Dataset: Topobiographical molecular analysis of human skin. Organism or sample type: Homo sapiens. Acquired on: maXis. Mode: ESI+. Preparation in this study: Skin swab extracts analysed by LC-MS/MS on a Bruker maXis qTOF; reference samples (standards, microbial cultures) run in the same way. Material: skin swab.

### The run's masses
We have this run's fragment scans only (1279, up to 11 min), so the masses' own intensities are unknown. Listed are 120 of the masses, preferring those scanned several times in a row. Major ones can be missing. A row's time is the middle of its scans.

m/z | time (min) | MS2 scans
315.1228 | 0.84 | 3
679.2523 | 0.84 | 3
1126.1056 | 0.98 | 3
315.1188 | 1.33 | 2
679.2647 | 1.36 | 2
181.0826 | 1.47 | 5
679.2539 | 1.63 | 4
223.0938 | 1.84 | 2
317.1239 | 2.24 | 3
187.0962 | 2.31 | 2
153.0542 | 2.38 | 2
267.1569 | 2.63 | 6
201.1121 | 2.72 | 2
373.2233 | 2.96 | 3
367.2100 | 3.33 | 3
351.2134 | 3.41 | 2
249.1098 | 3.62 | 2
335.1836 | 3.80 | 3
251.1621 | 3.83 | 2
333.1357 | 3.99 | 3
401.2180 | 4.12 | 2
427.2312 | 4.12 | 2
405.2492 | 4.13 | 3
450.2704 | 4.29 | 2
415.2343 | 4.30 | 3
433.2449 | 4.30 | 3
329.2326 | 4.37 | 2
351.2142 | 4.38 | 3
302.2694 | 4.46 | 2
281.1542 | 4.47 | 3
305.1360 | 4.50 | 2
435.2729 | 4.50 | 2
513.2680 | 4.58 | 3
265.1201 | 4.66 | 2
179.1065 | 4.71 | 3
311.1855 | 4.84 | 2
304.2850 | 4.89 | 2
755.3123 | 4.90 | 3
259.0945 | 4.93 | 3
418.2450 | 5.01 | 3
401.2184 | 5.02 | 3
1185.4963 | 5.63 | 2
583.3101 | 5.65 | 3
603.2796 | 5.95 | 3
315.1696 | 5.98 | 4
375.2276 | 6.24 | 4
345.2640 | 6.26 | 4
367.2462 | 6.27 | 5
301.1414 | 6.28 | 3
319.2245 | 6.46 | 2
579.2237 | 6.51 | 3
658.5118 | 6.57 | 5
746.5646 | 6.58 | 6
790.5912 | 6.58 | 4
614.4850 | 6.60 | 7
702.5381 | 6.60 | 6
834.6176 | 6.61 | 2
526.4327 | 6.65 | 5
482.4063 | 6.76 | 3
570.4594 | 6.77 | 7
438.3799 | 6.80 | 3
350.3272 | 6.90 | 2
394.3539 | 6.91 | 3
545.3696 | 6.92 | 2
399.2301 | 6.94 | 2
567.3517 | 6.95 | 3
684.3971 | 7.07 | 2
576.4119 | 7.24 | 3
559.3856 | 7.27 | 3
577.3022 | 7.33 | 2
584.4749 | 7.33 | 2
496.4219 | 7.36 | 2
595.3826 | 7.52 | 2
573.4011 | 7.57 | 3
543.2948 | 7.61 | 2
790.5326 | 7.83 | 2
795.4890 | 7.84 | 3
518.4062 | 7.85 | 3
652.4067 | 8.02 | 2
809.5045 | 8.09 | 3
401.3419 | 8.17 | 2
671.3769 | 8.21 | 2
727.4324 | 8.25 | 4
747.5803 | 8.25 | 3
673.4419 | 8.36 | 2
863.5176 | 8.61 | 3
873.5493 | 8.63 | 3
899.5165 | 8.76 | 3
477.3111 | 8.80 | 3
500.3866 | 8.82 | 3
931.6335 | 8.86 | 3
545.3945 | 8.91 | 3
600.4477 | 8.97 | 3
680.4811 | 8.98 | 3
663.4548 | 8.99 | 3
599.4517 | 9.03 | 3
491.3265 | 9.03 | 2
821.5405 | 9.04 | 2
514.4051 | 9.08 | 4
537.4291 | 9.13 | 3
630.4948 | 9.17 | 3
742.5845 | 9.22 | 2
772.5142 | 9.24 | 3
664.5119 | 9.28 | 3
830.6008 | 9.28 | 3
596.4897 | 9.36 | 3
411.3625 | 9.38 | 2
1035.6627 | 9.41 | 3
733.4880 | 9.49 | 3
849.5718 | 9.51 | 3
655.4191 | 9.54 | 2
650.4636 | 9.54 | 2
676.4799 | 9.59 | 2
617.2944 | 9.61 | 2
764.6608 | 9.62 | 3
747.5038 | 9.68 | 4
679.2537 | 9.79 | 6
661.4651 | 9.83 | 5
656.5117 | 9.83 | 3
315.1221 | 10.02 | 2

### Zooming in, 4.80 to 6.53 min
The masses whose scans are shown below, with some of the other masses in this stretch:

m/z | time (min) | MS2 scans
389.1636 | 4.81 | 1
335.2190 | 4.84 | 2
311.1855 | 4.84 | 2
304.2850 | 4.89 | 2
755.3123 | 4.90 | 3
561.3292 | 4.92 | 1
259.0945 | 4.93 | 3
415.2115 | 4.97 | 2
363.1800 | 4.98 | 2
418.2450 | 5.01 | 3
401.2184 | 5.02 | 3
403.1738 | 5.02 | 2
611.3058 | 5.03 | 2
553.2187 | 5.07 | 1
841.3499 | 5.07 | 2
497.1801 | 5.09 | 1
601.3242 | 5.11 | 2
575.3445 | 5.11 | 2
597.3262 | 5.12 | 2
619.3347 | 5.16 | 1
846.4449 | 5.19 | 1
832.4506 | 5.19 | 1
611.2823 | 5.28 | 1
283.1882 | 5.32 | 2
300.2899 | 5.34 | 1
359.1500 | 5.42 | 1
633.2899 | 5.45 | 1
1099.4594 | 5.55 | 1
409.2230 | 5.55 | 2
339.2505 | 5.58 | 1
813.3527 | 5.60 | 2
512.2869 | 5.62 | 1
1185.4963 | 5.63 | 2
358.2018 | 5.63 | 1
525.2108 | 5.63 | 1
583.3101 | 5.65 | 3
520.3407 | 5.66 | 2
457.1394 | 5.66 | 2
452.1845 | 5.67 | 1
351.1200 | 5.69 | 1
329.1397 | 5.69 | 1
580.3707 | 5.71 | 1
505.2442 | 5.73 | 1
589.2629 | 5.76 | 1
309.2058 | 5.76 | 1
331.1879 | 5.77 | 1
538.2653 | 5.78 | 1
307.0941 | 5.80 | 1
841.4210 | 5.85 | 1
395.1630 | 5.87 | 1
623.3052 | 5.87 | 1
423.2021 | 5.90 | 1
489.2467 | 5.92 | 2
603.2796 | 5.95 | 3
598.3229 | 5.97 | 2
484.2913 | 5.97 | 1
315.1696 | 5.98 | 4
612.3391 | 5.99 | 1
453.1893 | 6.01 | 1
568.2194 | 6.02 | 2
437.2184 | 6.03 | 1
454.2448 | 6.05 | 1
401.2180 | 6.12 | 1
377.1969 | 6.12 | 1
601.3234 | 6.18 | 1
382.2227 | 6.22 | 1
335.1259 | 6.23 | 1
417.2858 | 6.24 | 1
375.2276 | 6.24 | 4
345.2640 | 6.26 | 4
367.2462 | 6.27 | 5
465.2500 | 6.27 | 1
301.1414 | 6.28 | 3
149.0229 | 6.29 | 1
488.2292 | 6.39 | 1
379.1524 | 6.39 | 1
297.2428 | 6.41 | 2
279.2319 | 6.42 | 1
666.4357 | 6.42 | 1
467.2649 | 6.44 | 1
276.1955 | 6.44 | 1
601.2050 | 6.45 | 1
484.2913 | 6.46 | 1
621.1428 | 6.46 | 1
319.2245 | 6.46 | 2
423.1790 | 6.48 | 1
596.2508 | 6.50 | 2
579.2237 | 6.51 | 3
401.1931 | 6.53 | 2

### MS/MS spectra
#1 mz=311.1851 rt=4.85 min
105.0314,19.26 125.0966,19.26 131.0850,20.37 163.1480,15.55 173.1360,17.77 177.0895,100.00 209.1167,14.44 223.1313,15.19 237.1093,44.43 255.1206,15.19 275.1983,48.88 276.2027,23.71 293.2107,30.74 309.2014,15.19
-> Tentative composition C17H27O5+. Confidence 0.63.
Peaks:
- 255.1206 = C13H19O5+ (loss of C4H8)
- 237.1093 = C13H17O4+ (loss of C4H10O)
- 223.1313 = C13H19O3+ (loss of C4H8O2)
- 209.1167 = C12H17O3+
- 177.0895 = C11H13O2+
- 163.1480 = C12H19+
- 131.0850 = C10H11+
- 125.0966 = C8H13O+
- 105.0314 = C7H5O+

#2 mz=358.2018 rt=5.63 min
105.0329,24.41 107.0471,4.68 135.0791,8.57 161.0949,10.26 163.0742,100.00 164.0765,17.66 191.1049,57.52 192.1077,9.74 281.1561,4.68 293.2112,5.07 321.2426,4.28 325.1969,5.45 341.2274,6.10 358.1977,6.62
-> Tentative composition C21H28NO4+. Confidence 0.86.
Peaks:
- 358.1977 = C21H28NO4+ precursor
- 191.1049 = C12H15O2+
- 163.0742 = C10H11O2+
- 161.0949 = C11H13O+
- 135.0791 = C9H11O+
- 107.0471 = C7H7O+
- 105.0329 = C7H5O+

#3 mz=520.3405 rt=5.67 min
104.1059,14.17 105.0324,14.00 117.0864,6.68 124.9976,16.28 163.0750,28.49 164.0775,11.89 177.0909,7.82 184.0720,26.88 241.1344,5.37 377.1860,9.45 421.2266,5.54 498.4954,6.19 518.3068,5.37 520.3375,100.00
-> Tentative composition C26H51NO7P+. Confidence 0.79.
Peaks:
- 520.3375 = C26H51NO7P+ precursor
- 184.0720 = C5H15NO4P+
- 177.0909 = C11H13O2+
- 163.0750 = C10H11O2+
- 124.9976 = C2H6O4P+
- 105.0324 = C7H5O+
- 104.1059 = C5H14NO+

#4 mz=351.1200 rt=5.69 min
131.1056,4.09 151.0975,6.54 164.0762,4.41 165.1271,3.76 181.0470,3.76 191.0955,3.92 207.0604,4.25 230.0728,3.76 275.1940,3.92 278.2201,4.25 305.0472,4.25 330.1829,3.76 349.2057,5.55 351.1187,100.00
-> Tentative composition C19H20NaO5+. Another ion of the same compound would help confirm this.

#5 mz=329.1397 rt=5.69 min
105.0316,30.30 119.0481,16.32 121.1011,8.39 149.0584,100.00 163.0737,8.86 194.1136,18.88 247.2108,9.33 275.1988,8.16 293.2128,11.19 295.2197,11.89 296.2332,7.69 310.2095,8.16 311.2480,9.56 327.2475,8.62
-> Tentative composition C19H21O5+. Confidence 0.58.
Peaks:
- 163.0737 = C10H11O2+
- 149.0584 = C9H9O2+
- 121.1011 = C9H13+
- 119.0481 = C8H7O+
- 105.0316 = C7H5O+
Chance of each structure for C19H20O5 [M+H]+:
- 10% 2-(2-benzoyloxypropoxy)ethyl benzoate, CC(COCCOC(=O)c1ccccc1)OC(=O)c1ccccc1
- 90% other

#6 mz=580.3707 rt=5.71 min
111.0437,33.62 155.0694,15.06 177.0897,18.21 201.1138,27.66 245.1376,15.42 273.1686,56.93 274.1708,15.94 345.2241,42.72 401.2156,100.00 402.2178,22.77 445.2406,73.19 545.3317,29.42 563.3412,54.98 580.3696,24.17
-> Tentative composition C28H54NO11+. Confidence 0.79.
Peaks:
- 580.3696 = C28H54NO11+ precursor
- 563.3412 = C28H51O11+ (loss of NH3)
- 545.3317 = C28H49O10+ (loss of H2O + NH3)
- 345.2241 = C18H33O6+
- 273.1686 = C14H25O5+
- 245.1376 = C12H21O5+
- 177.0897 = C11H13O2+
- 155.0694 = C8H11O3+
- 111.0437 = C6H7O2+

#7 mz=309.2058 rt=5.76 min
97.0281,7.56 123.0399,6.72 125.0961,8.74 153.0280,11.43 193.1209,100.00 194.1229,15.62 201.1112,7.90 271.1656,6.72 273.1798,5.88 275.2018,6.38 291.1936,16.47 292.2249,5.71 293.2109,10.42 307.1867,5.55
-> A weak lead: FA 18:4;O2, C18H28O4, [M+H]+. Confidence 0.69.
Peaks:
- 291.1936 = C18H27O3+ (loss of H2O)
- 201.1112 = C10H17O4+
- 193.1209 = C12H17O2+
- 125.0961 = C8H13O+
- 97.0281 = C5H5O2+

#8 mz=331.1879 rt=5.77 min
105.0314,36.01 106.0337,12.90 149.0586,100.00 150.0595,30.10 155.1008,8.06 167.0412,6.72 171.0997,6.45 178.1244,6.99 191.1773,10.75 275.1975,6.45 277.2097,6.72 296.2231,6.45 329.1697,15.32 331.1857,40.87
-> Appears at about the same time as scan 7, and the two masses fit one molecule, C18H28O4, as [M+H]+ there and [M+Na]+ here. That would make the ion C18H28NaO4+.
Peaks:
- 331.1857 = C18H28NaO4+ precursor
- 149.0586 = C9H9O2+
Chance of each structure for C18H28O4 [M+Na]+:
- 24% 2-(2-heptoxyethoxy)ethyl benzoate, CCCCCCCOCCOCCOC(=O)c1ccccc1
- 76% other

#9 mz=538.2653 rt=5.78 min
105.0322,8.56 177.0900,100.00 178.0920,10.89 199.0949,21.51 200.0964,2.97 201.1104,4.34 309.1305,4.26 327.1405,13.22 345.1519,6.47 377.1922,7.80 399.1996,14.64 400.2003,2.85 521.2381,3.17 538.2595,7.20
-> Tentative composition C27H40NO10+. Confidence 0.69.
Peaks:
- 538.2595 = C27H40NO10+ precursor
- 399.1996 = C20H31O8+
- 377.1922 = C21H29O6+
- 345.1519 = C16H25O8+
- 327.1405 = C16H23O7+
- 309.1305 = C16H21O6+
- 201.1104 = C10H17O4+
- 199.0949 = C10H15O4+
- 177.0900 = C11H13O2+
- 105.0322 = C7H5O+

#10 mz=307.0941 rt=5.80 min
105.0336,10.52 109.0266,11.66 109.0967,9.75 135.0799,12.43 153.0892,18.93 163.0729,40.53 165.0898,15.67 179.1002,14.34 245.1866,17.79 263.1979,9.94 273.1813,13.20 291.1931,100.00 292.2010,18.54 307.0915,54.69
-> Tentative composition C17H16NaO4+.

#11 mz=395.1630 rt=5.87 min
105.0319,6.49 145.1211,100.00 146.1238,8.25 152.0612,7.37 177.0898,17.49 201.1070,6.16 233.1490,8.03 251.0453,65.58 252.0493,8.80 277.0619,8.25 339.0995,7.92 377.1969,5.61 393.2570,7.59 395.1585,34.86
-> C20H28O6P+; most likely C20H27O6P as [M+H]+. No structure assigned. Confidence 0.85.
Peaks:
- 395.1585 = C20H28O6P+ precursor
- 339.0995 = C16H20O6P+ (loss of C4H8)
- 277.0619 = C14H14O4P+
- 251.0453 = C12H12O4P+
- 177.0898 = C11H13O2+
- 145.1211 = C8H17O2+
- 105.0319 = C7H5O+
Chance of each structure for C20H27O6P [M+H]+:
- 19% CCCCOCCOCCOP(=O)(Oc1ccccc1)Oc1ccccc1 (in silico)
- 81% other

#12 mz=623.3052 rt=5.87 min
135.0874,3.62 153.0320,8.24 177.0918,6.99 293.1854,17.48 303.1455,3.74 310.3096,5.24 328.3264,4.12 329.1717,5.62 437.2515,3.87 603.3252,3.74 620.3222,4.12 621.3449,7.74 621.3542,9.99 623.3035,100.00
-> [M+Na]+ of C30H48O12, probably (AA-BD)3 cyclic, O=C1CCCCC(=O)OCCCCOC(=O)CCCCC(=O)OCCCCOC(=O)CCCCC(=O)OCCCCO1. Another ion of the same compound would help confirm this. Confidence 0.73.
Peaks:
- 623.3035 = C30H48NaO12+ precursor
- 303.1455 = C14H23O7+
- 177.0918 = C11H13O2+

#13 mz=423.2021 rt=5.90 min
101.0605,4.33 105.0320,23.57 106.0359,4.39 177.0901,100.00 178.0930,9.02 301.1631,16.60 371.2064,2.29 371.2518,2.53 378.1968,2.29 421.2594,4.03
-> Tentative composition C22H31O8+. Another ion of the same compound would help confirm this. Confidence 0.66.
Peaks:
- 301.1631 = C15H25O6+
- 177.0901 = C11H13O2+
- 105.0320 = C7H5O+
- 101.0605 = C5H9O2+

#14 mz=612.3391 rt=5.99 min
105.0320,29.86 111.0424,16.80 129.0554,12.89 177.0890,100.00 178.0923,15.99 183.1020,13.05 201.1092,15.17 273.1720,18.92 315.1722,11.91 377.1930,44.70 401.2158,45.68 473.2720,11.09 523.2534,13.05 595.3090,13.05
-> C31H50NO11+; most likely C31H46O11 as [M+NH4]+. No structure assigned. A better scan would help confirm this. Confidence 0.74.
Peaks:
- 595.3090 = C31H47O11+ (loss of NH3)
- 523.2534 = C27H39O10+ (loss of C4H11NO)
- 473.2720 = C24H41O9+
- 401.2158 = C20H33O8+
- 377.1930 = C21H29O6+
- 315.1722 = C23H23O+
- 201.1092 = C10H17O4+
- 183.1020 = C10H15O3+
- 177.0890 = C11H13O2+
- 129.0554 = C6H9O3+
- 111.0424 = C6H7O2+
- 105.0320 = C7H5O+

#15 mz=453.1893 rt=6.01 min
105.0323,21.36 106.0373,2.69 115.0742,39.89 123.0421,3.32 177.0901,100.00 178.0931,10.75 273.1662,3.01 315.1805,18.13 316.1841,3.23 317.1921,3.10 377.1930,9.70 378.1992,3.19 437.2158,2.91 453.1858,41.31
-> Tentative composition C24H30NaO7+. Another ion of the same compound would help confirm this. Confidence 0.62.
Peaks:
- 453.1858 = C24H30NaO7+ precursor
- 315.1805 = C16H27O6+
- 177.0901 = C11H13O2+
- 115.0742 = C6H11O2+

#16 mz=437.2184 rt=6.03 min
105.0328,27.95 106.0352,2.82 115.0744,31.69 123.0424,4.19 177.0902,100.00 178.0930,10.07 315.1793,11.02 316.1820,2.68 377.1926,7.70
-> Tentative composition C23H33O8+. Another ion of the same compound would help confirm this. Confidence 0.73.
Peaks:
- 377.1926 = C21H29O6+ (loss of C2H4O2)
- 315.1793 = C16H27O6+
- 177.0902 = C11H13O2+
- 123.0424 = C7H7O2+
- 115.0744 = C6H11O2+
- 105.0328 = C7H5O+

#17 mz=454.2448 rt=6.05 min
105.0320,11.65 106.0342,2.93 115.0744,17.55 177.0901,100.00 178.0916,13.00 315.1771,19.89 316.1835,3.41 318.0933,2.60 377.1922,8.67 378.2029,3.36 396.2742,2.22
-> C23H36NO8+; most likely C23H32O8 as [M+NH4]+. No structure assigned. Confidence 0.81.
Peaks:
- 377.1922 = C21H29O6+ (loss of C2H7NO2)
- 315.1771 = C16H27O6+
- 177.0901 = C11H13O2+
- 115.0744 = C6H11O2+
- 105.0320 = C7H5O+

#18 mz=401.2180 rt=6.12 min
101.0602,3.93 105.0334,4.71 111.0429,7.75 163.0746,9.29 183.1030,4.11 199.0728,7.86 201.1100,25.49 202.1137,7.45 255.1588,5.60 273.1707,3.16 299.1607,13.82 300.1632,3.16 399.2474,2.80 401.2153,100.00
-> Tentative composition C20H33O8+. Confidence 0.61.
Peaks:
- 401.2153 = C20H33O8+ precursor
- 299.1607 = C19H23O3+
- 273.1707 = C14H25O5+
- 255.1588 = C14H23O4+
- 201.1100 = C10H17O4+
- 199.0728 = C13H11O2+
- 163.0746 = C10H11O2+
- 111.0429 = C6H7O2+
- 105.0334 = C7H5O+
- 101.0602 = C5H9O2+

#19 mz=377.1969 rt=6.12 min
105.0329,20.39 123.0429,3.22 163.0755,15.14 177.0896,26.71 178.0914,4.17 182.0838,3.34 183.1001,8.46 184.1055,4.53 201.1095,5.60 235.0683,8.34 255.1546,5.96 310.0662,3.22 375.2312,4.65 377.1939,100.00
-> C16H34NaO6S+; most likely C16H34O6S as [M+Na]+. No structure assigned. A better scan would help confirm this. Confidence 0.73.
Peaks:
- 377.1939 = C16H34NaO6S+ precursor
- 163.0755 = C10H11O2+
- 123.0429 = C7H7O2+
- 105.0329 = C7H5O+
Chance of each structure for C16H34O6S [M+Na]+:
- 33% 2-(2-dodecoxyethoxy)ethyl hydrogen sulfate, CCCCCCCCCCCCOCCOCCOS(=O)(=O)O
- 67% other

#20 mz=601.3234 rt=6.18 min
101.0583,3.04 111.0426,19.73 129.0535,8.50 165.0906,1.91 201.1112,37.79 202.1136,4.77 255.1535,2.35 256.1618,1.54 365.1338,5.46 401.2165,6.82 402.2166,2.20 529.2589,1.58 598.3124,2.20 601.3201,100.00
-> [M+H]+ of C30H48O12; best candidate, uncertain: (AA-BD)3 cyclic, O=C1CCCCC(=O)OCCCCOC(=O)CCCCC(=O)OCCCCOC(=O)CCCCC(=O)OCCCCO1. Confidence 0.63.
Peaks:
- 601.3201 = C30H49O12+ precursor
- 529.2589 = C26H41O11+ (loss of C4H8O)
- 401.2165 = C20H33O8+
- 201.1112 = C10H17O4+
- 165.0906 = C10H13O2+
- 129.0535 = C6H9O3+
- 111.0426 = C6H7O2+
- 101.0583 = C5H9O2+
Chance of each structure for C30H48O12 [M+H]+:
- 63% (AA-BD)3 cyclic, O=C1CCCCC(=O)OCCCCOC(=O)CCCCC(=O)OCCCCOC(=O)CCCCC(=O)OCCCCO1
- 37% other

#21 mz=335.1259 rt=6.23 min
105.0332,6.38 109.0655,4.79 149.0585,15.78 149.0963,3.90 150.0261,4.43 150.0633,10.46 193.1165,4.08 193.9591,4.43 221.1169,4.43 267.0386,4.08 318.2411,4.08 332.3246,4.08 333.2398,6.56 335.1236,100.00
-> Composition C19H20NaO4+; not identified further. Another ion of the same compound would help confirm this.

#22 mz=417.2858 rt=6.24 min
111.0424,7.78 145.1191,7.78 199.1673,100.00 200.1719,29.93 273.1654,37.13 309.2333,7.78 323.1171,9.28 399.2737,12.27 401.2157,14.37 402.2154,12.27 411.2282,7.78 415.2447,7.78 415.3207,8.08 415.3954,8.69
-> Tentative composition C22H41O7+. Confidence 0.60.
Peaks:
- 399.2737 = C22H39O6+ (loss of H2O)
- 273.1654 = C14H25O5+
- 199.1673 = C12H23O2+
- 111.0424 = C6H7O2+

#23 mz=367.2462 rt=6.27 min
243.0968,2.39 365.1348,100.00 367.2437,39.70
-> Composition C19H36NaO5+; not identified further. Another ion of the same compound would help confirm this. Some main peaks are unassigned, so the spectrum may be mixed.

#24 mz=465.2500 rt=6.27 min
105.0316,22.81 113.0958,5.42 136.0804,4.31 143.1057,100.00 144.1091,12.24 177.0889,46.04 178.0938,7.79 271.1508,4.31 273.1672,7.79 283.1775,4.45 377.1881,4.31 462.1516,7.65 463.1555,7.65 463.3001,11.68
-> [M+Na]+ of C20H42O8S; a weak lead is CCCCCCCCCCCCOCCOCCOCCOCCOS(=O)(=O)O or something close to it. A better scan would help confirm this. Confidence 0.53.
Peaks:
- 273.1672 = C12H26NaO5+
- 271.1508 = C12H24NaO5+
- 143.1057 = C8H15O2+
- 113.0958 = C7H13O+

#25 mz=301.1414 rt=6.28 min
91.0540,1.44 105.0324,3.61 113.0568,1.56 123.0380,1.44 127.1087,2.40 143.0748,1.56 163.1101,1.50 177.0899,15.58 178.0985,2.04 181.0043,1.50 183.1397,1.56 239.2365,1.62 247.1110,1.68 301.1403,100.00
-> Tentative composition C16H22NaO4+. A better scan would help confirm this. Confidence 0.78.
Peaks:
- 301.1403 = C16H22NaO4+ precursor
- 177.0899 = C11H13O2+
- 113.0568 = C4H10NaO2+
- 91.0540 = C7H7+

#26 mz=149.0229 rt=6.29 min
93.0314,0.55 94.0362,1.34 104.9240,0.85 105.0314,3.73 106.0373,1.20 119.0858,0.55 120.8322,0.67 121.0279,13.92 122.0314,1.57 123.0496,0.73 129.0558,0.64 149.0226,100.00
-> Composition C8H5O3+; not identified further. A better scan would help confirm this. Confidence 0.92.
Peaks:
- 149.0226 = C8H5O3+ precursor
- 121.0279 = C7H5O2+ (loss of CO)
- 105.0314 = C7H5O+ (loss of CO2)

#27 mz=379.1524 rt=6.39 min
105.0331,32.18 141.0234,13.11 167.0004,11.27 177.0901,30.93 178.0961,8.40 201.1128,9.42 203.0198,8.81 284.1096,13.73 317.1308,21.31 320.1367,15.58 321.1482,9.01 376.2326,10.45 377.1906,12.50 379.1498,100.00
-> Tentative composition C21H24NaO5+. Another ion of the same compound would help confirm this.

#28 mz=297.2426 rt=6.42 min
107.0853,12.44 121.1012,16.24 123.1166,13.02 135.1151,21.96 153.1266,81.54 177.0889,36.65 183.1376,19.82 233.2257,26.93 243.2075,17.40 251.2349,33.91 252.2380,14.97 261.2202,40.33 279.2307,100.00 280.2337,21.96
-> C18H33O3+; most likely C18H32O3 as [M+H]+. No structure assigned. Confidence 0.82.
Peaks:
- 279.2307 = C18H31O2+ (loss of H2O)
- 261.2202 = C18H29O+ (loss of 2 H2O)
- 251.2349 = C17H31O+ (loss of CH2O2)
- 243.2075 = C18H27+ (loss of 3 H2O)
- 233.2257 = C17H29+ (loss of CH2O2 + H2O)
- 183.1376 = C11H19O2+
- 153.1266 = C10H17O+
- 135.1151 = C10H15+
- 123.1166 = C9H15+
- 121.1012 = C9H13+
- 107.0853 = C8H11+

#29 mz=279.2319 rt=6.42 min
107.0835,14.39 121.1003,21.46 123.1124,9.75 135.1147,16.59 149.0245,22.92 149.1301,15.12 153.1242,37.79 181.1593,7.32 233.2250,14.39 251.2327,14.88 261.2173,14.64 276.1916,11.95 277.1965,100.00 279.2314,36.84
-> Elutes with scan 28, and together they fit one molecule, C18H32O3, as [M+H]+ there and [M+H-H2O]+ here. The ion is then C18H31O2+.

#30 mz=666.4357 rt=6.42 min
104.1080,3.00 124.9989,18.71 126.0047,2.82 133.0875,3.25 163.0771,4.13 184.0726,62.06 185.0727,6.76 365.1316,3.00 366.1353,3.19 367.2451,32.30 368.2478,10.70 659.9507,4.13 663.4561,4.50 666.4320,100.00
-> Tentative composition C33H65NO10P+. Confidence 0.58.
Peaks:
- 666.4320 = C33H65NO10P+ precursor
- 367.2451 = C21H35O5+
- 124.9989 = C2H6O4P+
- 104.1080 = C5H14NO+

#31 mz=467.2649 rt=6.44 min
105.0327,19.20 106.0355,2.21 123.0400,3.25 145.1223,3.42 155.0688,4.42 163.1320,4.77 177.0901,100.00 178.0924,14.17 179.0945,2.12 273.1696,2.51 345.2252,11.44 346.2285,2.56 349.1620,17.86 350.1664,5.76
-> C25H39O8+; most likely C25H38O8 as [M+H]+. No structure assigned. Confidence 0.85. Class: Benzene and substituted derivatives.
Peaks:
- 349.1620 = C19H25O6+
- 345.2252 = C18H33O6+
- 177.0901 = C11H13O2+
- 163.1320 = C8H19O3+
- 155.0688 = C8H11O3+
- 105.0327 = C7H5O+

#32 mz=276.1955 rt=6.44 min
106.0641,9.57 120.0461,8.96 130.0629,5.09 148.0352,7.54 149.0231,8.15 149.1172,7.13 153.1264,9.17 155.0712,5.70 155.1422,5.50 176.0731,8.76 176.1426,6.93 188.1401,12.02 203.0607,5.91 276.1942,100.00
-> Tentative composition C17H26NO2+. A better scan would help confirm this.

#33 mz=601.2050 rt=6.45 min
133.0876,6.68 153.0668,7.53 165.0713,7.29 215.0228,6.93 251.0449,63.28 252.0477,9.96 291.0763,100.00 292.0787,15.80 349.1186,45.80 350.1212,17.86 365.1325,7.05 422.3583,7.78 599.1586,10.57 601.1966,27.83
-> C32H34NaO10+; most likely C32H34O10 as [M+Na]+. No structure assigned. Another ion of the same compound would help confirm this. Confidence 0.80.

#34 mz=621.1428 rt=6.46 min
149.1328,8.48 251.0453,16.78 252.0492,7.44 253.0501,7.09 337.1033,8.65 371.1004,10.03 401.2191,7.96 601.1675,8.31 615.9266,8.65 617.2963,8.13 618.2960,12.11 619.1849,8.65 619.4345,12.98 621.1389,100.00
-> Composition C30H32NaO9P2+; not identified further. Another ion of the same compound would help confirm this.

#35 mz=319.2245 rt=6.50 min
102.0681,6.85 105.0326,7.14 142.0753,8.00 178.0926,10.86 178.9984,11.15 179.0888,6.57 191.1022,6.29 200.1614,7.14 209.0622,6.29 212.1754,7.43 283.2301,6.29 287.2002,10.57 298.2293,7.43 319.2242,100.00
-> Comes out with scan 28, and the two masses fit one molecule, C18H32O3, as [M+H]+ there and [M+Na]+ here. That would make the ion C18H32NaO3+.

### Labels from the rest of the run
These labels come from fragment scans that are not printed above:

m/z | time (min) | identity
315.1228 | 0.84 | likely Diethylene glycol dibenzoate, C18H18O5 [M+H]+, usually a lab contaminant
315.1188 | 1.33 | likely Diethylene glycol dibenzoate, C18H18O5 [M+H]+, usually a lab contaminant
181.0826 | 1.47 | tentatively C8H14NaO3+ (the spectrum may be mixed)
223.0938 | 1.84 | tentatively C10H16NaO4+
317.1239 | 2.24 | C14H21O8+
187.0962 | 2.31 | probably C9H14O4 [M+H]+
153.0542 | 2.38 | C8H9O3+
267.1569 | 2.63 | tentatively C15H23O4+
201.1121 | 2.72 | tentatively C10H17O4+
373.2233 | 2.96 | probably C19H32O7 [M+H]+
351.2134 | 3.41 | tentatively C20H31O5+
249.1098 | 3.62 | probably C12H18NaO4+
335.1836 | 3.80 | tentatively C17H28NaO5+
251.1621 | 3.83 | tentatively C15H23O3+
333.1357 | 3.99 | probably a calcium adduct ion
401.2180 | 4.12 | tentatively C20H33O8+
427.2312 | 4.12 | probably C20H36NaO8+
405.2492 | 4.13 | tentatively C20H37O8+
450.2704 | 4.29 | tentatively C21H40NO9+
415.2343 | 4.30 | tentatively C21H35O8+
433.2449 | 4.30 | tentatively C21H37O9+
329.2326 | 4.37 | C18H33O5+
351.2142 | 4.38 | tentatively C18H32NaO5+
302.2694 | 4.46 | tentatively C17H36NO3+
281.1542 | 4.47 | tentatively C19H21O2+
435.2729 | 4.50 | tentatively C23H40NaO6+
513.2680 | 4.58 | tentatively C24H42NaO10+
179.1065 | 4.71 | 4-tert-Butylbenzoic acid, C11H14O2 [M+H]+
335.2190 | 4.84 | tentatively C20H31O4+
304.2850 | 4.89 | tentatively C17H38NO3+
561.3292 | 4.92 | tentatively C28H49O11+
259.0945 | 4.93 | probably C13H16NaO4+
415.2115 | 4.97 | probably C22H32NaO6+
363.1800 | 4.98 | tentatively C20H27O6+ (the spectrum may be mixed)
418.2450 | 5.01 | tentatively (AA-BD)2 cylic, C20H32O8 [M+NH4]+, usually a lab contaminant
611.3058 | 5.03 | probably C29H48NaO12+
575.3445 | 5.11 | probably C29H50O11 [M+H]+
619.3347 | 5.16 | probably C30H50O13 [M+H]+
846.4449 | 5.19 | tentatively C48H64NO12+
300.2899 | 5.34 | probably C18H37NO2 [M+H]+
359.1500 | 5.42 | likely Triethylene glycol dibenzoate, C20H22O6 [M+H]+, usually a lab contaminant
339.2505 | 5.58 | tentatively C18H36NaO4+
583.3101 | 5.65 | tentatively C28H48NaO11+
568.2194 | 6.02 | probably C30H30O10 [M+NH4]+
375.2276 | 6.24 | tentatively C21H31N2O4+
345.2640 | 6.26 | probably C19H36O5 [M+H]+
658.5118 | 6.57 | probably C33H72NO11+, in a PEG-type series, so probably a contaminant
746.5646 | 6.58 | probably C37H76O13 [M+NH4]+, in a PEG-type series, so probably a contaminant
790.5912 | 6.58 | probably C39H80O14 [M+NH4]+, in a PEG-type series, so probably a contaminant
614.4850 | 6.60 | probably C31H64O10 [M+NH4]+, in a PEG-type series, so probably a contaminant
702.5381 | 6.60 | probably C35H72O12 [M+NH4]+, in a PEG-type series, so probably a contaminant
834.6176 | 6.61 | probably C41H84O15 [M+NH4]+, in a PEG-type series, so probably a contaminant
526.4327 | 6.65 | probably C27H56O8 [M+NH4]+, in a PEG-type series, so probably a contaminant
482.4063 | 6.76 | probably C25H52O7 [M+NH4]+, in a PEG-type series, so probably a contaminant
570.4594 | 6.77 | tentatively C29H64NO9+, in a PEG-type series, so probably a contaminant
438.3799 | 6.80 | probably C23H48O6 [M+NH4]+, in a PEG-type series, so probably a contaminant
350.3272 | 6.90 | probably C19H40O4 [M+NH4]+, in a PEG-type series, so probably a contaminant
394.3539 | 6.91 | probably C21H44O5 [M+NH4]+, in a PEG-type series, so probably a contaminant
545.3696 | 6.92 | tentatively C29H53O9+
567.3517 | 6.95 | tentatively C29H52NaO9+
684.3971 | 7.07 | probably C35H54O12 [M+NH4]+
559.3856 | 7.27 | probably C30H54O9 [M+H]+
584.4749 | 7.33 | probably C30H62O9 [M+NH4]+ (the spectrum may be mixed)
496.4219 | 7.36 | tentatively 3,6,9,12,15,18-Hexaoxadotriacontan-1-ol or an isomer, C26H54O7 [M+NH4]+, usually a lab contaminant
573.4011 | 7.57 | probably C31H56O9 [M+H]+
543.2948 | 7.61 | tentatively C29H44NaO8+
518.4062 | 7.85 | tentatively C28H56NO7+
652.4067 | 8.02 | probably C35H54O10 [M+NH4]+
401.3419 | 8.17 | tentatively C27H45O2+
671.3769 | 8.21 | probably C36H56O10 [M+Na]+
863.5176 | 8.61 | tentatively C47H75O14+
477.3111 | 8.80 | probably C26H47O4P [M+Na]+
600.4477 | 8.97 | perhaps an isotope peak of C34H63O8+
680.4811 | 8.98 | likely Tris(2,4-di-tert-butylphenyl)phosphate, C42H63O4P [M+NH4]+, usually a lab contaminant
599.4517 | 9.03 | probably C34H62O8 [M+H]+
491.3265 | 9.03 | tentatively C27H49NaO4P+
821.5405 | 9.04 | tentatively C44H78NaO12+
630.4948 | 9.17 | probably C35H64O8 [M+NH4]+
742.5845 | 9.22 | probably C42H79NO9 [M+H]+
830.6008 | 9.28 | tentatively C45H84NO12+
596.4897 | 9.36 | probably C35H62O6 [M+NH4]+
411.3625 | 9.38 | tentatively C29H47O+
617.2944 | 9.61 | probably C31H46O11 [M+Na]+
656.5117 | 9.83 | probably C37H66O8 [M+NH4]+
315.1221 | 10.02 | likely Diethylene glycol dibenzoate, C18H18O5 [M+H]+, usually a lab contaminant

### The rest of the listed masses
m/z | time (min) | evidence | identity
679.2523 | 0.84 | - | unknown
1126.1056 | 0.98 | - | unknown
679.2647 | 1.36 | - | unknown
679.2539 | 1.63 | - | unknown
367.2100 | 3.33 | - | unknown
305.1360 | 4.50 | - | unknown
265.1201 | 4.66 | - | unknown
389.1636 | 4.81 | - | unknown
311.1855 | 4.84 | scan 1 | tentatively C17H27O5+
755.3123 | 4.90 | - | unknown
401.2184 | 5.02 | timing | probably [M+H]+ of the molecule that gives 418.2450 (tentatively (AA-BD)2 cylic), usually a lab contaminant
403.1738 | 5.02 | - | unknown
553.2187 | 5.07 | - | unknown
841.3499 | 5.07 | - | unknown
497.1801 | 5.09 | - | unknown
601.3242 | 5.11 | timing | probably [M+H-H2O]+ of the molecule that gives 619.3347 (C30H50O13)
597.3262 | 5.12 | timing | probably [M+Na]+ of the molecule that gives 575.3445 (C29H50O11)
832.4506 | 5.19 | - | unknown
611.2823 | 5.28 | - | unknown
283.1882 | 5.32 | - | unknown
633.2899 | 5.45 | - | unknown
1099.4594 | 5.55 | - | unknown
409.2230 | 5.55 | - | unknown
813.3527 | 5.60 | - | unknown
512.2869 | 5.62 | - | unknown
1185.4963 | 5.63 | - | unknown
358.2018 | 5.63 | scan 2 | tentatively C21H28NO4+
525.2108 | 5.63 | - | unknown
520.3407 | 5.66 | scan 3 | tentatively C26H51NO7P+
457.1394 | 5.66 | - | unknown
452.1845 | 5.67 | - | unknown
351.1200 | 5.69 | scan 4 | tentatively C19H20NaO5+
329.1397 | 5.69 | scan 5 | tentatively C19H21O5+
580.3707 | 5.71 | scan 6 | tentatively C28H54NO11+
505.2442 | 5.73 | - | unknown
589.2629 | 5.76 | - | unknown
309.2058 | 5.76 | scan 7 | tentatively FA 18:4;O2, C18H28O4 [M+H]+
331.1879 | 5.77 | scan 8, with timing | probably [M+Na]+ of the molecule that gives 309.2058 (tentatively FA 18:4;O2)
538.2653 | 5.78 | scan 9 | tentatively C27H40NO10+
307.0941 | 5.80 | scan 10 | tentatively C17H16NaO4+
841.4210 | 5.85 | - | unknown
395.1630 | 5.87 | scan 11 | probably C20H27O6P [M+H]+
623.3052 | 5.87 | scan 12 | likely (AA-BD)3 cyclic, C30H48O12 [M+Na]+, usually a lab contaminant
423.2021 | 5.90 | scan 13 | tentatively C22H31O8+
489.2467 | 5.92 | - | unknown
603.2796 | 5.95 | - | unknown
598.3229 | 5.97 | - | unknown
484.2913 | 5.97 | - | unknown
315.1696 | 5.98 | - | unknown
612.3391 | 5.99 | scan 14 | probably C31H46O11 [M+NH4]+
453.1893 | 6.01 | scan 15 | tentatively C24H30NaO7+
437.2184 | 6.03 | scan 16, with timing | probably [M+H]+ of the molecule that gives 454.2448 (C23H32O8)
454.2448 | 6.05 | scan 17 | probably C23H32O8 [M+NH4]+
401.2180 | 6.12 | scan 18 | tentatively C20H33O8+
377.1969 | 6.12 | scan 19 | probably C16H34O6S [M+Na]+
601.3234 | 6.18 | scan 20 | tentatively (AA-BD)3 cyclic, C30H48O12 [M+H]+, usually a lab contaminant
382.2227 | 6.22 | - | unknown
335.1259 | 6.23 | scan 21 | probably C19H20NaO4+
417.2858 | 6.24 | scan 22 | tentatively C22H41O7+
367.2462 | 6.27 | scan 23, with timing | probably [M+Na]+ of the molecule that gives 345.2640 (C19H36O5)
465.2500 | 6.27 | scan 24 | tentatively CCCCCCCCCCCCOCCOCCOCCOCCOS(=O)(=O)O or an isomer, C20H42O8S [M+Na]+, usually a lab contaminant
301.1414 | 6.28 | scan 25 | tentatively C16H22NaO4+
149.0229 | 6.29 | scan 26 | probably C8H5O3+
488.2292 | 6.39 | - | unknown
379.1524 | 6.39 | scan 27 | tentatively C21H24NaO5+
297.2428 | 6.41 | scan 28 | probably C18H32O3 [M+H]+
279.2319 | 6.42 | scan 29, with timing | probably [M+H-H2O]+ of the molecule that gives 297.2428 (C18H32O3)
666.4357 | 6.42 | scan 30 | tentatively C33H65NO10P+
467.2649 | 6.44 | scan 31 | probably C25H38O8 [M+H]+
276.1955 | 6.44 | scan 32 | tentatively C17H26NO2+
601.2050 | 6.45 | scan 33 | probably C32H34O10 [M+Na]+
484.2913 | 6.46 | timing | probably [M+NH4]+ of the molecule that gives 467.2649 (C25H38O8)
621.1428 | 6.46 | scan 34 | probably C30H32NaO9P2+
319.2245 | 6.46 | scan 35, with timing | probably [M+Na]+ of the molecule that gives 297.2428 (C18H32O3)
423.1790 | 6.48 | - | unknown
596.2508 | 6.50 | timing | probably [M+NH4]+ of the molecule that gives 601.2050 (C32H34O10)
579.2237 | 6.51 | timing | probably [M+H]+ of the molecule that gives 601.2050 (C32H34O10)
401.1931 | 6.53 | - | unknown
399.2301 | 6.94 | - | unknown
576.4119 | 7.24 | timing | probably [M+NH4]+ of the molecule that gives 559.3856 (C30H54O9)
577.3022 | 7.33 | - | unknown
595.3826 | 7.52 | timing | probably [M+Na]+ of the molecule that gives 573.4011 (C31H56O9)
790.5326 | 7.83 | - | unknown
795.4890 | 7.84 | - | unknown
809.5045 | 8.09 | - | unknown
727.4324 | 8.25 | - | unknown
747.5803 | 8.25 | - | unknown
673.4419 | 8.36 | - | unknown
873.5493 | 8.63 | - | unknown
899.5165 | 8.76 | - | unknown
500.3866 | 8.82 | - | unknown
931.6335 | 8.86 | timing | probably [2M+Na]+ of the molecule that gives 477.3111 (C26H47O4P)
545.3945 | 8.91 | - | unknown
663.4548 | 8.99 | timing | probably [M+H]+ of the molecule that gives 680.4811 (likely Tris(2,4-di-tert-butylphenyl)phosphate), usually a lab contaminant
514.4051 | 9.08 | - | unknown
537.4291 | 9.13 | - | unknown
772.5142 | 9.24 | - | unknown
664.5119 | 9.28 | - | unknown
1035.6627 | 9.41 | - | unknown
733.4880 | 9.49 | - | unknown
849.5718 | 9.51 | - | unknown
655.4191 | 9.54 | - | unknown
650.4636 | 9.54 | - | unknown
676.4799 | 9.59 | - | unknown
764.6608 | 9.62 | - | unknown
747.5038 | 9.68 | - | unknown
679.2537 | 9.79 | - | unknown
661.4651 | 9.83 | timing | probably [M+Na]+ of the molecule that gives 656.5117 (C37H66O8)

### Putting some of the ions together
- At 5.01 min, 2 masses probably come from one molecule, tentatively (AA-BD)2 cylic (C20H32O8), usually a lab contaminant: 418.2450 [M+NH4]+ and 401.2184 [M+H]+.
- At 5.11 min, 2 masses probably come from one molecule, C29H50O11: 575.3445 [M+H]+ and 597.3262 [M+Na]+.
- At 5.16 min, 2 masses probably come from one molecule, C30H50O13: 619.3347 [M+H]+ and 601.3242 [M+H-H2O]+.
- At 5.76 min, 2 masses probably come from one molecule, tentatively FA 18:4;O2 (C18H28O4): 309.2058 [M+H]+ and 331.1879 [M+Na]+.
- At 6.05 min, 2 masses probably come from one molecule, C23H32O8: 454.2448 [M+NH4]+ and 437.2184 [M+H]+.
- At 6.26 min, 2 masses probably come from one molecule, C19H36O5: 345.2640 [M+H]+ and 367.2462 [M+Na]+.
- At 6.41 min, 3 masses probably come from one molecule, C18H32O3: 297.2428 [M+H]+, 319.2245 [M+Na]+ and 279.2319 [M+H-H2O]+.
- At 6.44 min, 2 masses probably come from one molecule, C25H38O8: 467.2649 [M+H]+ and 484.2913 [M+NH4]+.
- At 6.45 min, 3 masses probably come from one molecule, C32H34O10: 601.2050 [M+Na]+, 579.2237 [M+H]+ and 596.2508 [M+NH4]+.
- At 7.27 min, 2 masses probably come from one molecule, C30H54O9: 559.3856 [M+H]+ and 576.4119 [M+NH4]+.
- At 7.57 min, 2 masses probably come from one molecule, C31H56O9: 573.4011 [M+H]+ and 595.3826 [M+Na]+.
- At 8.80 min, 2 masses probably come from one molecule, C26H47O4P: 477.3111 [M+Na]+ and 931.6335 [2M+Na]+.
- At 8.98 min, 2 masses probably come from one molecule, likely Tris(2,4-di-tert-butylphenyl)phosphate (C42H63O4P), usually a lab contaminant: 680.4811 [M+NH4]+ and 663.4548 [M+H]+.
- At 9.83 min, 2 masses probably come from one molecule, C37H66O8: 656.5117 [M+NH4]+ and 661.4651 [M+Na]+.